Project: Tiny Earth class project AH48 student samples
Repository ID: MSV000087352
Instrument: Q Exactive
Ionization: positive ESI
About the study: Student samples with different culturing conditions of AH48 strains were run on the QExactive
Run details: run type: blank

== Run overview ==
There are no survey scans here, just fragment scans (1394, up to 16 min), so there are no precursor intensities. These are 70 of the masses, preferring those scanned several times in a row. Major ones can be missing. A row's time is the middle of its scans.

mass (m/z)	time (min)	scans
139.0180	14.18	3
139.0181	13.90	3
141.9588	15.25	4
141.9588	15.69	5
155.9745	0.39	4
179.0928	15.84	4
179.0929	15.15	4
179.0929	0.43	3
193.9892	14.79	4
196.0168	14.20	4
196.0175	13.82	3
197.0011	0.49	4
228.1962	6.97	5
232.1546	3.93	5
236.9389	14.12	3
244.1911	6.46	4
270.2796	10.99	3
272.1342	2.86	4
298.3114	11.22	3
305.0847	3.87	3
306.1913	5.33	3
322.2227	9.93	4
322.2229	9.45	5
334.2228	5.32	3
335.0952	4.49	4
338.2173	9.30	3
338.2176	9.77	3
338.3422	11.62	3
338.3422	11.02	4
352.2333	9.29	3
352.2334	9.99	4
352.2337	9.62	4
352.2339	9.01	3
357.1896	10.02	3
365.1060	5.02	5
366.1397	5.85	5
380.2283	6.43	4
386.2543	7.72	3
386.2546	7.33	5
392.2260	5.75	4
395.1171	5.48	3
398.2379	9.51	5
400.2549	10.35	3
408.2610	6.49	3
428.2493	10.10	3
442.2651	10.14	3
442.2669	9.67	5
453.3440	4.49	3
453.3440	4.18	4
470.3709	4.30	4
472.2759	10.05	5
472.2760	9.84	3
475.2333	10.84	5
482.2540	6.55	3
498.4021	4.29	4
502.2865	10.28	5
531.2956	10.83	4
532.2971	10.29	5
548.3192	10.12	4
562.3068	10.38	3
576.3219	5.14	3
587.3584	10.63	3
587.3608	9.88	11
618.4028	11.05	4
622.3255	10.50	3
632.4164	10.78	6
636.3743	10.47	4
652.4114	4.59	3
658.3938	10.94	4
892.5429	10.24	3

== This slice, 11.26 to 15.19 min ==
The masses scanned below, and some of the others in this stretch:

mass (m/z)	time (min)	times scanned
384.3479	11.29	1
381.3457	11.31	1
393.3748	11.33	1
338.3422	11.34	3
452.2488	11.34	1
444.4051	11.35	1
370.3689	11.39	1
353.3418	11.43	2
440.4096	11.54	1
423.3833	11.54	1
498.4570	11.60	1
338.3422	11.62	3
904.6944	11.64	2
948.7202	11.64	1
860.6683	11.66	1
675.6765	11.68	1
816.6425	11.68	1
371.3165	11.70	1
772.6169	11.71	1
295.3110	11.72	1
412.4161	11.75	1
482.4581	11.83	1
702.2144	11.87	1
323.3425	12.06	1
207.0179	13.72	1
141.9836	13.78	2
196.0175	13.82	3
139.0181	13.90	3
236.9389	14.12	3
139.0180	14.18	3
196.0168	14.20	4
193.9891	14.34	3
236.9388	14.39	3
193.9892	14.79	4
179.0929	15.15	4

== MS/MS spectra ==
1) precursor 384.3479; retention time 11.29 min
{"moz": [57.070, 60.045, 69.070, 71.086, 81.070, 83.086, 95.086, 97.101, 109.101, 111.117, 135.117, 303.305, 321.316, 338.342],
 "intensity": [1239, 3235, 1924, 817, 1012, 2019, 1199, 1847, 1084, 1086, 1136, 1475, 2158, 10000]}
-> Fragment formulas: 338.342 C22H44NO+, 321.316 C22H41O+, 97.101 C7H13+, 83.086 C6H11+, 69.070 C5H9+, 60.045 C2H6NO+. Likely formula C23H45NO3 ([M+H]+, ion C23H46NO3+). Estimated probability 0.91.

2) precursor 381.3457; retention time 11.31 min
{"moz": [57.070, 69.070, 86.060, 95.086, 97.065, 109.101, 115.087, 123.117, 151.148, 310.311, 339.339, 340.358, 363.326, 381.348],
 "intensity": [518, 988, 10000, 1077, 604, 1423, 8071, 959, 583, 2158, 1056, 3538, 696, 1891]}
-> Fragments with one fitting formula: 115.087 C5H11N2O+, 109.101 C8H13+, 95.086 C7H11+, 86.060 C4H8NO+, 69.070 C5H9+.

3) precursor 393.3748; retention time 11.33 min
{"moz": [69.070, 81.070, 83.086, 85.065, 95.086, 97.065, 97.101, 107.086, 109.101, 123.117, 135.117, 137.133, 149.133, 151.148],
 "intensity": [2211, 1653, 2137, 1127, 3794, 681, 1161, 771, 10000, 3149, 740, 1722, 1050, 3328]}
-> Fragments: 151.148 C11H19+, 109.101 C8H13+, 95.086 C7H11+. Composition C26H49O2+; not identified further. Estimated probability 0.97.

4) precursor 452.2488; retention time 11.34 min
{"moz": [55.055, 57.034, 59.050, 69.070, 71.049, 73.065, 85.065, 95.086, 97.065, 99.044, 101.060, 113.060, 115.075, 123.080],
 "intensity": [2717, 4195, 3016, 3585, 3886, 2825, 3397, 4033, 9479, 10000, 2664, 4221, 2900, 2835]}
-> Fragments with one fitting formula: 95.086 C7H11+, 69.070 C5H9+, 59.050 C3H7O+, 57.034 C3H5O+, 55.055 C4H7+. Tentative formulas, best first: C20H38NO10+, score 0.35.

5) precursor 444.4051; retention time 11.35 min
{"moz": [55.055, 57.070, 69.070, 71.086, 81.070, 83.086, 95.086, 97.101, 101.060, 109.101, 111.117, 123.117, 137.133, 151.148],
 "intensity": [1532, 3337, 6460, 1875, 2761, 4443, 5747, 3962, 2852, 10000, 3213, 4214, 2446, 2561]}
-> Likely formula C26H50O4 ([M+NH4]+, ion C26H54NO4+). Estimated probability 0.82.

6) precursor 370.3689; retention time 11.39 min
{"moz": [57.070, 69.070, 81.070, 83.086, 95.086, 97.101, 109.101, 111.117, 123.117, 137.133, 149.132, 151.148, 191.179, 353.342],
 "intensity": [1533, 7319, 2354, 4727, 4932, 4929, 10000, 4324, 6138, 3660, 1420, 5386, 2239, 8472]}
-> Assigned product ions: 353.342 C23H45O2+, 109.101 C8H13+. Likely formula C23H44O2 ([M+NH4]+, ion C23H48NO2+). Estimated probability 0.88.

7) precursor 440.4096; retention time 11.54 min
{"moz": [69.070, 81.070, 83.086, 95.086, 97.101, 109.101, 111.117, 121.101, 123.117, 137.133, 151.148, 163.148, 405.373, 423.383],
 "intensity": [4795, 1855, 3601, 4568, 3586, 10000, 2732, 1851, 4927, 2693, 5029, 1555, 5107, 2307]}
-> Fragment formulas: 405.373 C27H49O2+, 151.148 C11H19+, 109.101 C8H13+. Likely formula C27H50O3 ([M+NH4]+, ion C27H54NO3+). Estimated probability 0.93.

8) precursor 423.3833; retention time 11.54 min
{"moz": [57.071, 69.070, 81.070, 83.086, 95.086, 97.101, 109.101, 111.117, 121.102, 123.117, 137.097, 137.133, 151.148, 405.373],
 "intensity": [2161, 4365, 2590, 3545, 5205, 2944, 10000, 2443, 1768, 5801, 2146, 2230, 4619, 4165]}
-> Appears at about the same time as scan 7, and the two masses fit one molecule, C27H50O3, as [M+NH4]+ there and [M+H]+ here. That would make the ion C27H51O3+.

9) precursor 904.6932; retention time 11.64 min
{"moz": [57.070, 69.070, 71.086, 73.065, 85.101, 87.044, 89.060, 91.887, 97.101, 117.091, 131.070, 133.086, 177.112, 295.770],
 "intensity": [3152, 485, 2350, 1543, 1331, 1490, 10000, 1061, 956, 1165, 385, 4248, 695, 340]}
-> Fragment formulas: 133.086 C6H13O3+, 89.060 C4H9O2+, 57.070 C4H9+. Likely formula C46H94O15 ([M+NH4]+, ion C46H98NO15+). Estimated probability 0.93. Class: Organooxygen compounds.
Possible structures for C46H94O15 [M+NH4]+ (probability): CCCCCCCCCCCCCCCCCCOCCOCCOCCOCCOCCOCCOCCOCCOCCOCCOCCOCCOCCOCCO: 0.49; other: 0.51

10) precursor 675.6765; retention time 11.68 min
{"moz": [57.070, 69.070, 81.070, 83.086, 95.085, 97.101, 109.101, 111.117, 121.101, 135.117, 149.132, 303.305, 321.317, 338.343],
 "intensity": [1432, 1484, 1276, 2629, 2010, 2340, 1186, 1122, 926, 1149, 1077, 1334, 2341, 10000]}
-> Fragment formulas: 338.343 C22H44NO+, 321.317 C22H41O+, 97.101 C7H13+, 83.086 C6H11+. Composition C44H87N2O2+; not identified further. Estimated probability 0.99. Class: Fatty Acyls.

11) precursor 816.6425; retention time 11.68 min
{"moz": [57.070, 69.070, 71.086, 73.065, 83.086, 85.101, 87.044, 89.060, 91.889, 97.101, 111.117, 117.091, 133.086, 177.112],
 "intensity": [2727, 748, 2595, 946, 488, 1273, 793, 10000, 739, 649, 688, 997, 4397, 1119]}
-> Fragment formulas: 133.086 C6H13O3+, 89.060 C4H9O2+, 57.070 C4H9+. Likely formula C42H86O13 ([M+NH4]+, ion C42H90NO13+). Estimated probability 0.98. Class: Organooxygen compounds.
Possible structures for C42H86O13 [M+NH4]+ (probability): CCCCCCCCCCCCCCCCCCOCCOCCOCCOCCOCCOCCOCCOCCOCCOCCOCCOCCO: 0.49; other: 0.51

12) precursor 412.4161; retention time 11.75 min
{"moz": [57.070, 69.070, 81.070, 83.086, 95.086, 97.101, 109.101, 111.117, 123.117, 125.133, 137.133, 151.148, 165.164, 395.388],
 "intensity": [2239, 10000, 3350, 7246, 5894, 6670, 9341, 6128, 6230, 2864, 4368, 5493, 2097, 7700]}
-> Fragments: 395.388 C26H51O2+, 109.101 C8H13+, 69.070 C5H9+. Likely formula C26H50O2 ([M+NH4]+, ion C26H54NO2+). Estimated probability 0.94.

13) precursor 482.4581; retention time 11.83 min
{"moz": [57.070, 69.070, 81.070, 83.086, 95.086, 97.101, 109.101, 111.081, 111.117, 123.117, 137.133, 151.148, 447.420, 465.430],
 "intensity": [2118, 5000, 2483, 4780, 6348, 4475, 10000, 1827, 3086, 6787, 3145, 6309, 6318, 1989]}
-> Peaks explained: 447.420 C30H55O2+, 123.117 C9H15+, 109.101 C8H13+, 95.086 C7H11+. Likely formula C30H56O3 ([M+NH4]+, ion C30H60NO3+). Estimated probability 0.97.

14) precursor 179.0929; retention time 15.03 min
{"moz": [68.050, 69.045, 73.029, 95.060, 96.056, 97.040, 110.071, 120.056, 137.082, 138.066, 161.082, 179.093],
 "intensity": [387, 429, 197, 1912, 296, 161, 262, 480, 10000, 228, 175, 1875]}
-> Likely formula C8H10N4O ([M+H]+, ion C8H11N4O+). Estimated probability 0.91.

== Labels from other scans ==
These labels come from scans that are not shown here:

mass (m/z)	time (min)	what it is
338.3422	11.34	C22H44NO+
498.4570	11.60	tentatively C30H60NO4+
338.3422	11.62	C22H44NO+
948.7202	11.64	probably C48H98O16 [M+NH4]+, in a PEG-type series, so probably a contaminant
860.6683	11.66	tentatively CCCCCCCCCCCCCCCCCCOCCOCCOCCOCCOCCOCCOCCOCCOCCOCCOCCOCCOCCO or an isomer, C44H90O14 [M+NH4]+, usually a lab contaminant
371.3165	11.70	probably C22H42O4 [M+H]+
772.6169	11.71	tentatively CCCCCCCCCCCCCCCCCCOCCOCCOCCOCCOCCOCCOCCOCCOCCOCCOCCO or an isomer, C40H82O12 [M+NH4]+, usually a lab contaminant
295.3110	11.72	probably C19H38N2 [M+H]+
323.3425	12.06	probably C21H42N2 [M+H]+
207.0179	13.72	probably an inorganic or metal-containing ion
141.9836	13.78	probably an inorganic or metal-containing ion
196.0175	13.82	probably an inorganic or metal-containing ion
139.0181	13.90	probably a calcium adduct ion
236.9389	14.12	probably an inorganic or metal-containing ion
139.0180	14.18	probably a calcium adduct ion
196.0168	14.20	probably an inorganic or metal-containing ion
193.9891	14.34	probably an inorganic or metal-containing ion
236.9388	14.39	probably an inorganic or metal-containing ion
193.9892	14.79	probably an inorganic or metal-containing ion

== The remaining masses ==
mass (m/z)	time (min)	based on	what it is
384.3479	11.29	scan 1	probably C23H45NO3 [M+H]+
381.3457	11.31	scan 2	unknown
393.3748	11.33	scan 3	C26H49O2+
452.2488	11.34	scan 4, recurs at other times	unknown (perhaps background, or a peak's tail)
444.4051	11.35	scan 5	probably C26H50O4 [M+NH4]+
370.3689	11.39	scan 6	probably C23H44O2 [M+NH4]+
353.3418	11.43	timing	probably [M+H]+ of the molecule that gives 370.3689 (C23H44O2)
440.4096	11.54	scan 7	probably C27H50O3 [M+NH4]+
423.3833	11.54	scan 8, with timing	probably [M+H]+ of the molecule that gives 440.4096 (C27H50O3)
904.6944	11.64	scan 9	probably C46H94O15 [M+NH4]+, in a PEG-type series, so probably a contaminant
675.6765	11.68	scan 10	C44H87N2O2+
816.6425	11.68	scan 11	probably C42H86O13 [M+NH4]+, in a PEG-type series, so probably a contaminant
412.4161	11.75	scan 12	probably C26H50O2 [M+NH4]+
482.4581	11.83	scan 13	probably C30H56O3 [M+NH4]+
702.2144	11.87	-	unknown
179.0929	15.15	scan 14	probably C8H10N4O [M+H]+

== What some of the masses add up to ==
- At 11.39 min, 2 masses probably come from one molecule, C23H44O2: 370.3689 [M+NH4]+ and 353.3418 [M+H]+.
- At 11.54 min, 2 masses probably come from one molecule, C27H50O3: 440.4096 [M+NH4]+ and 423.3833 [M+H]+.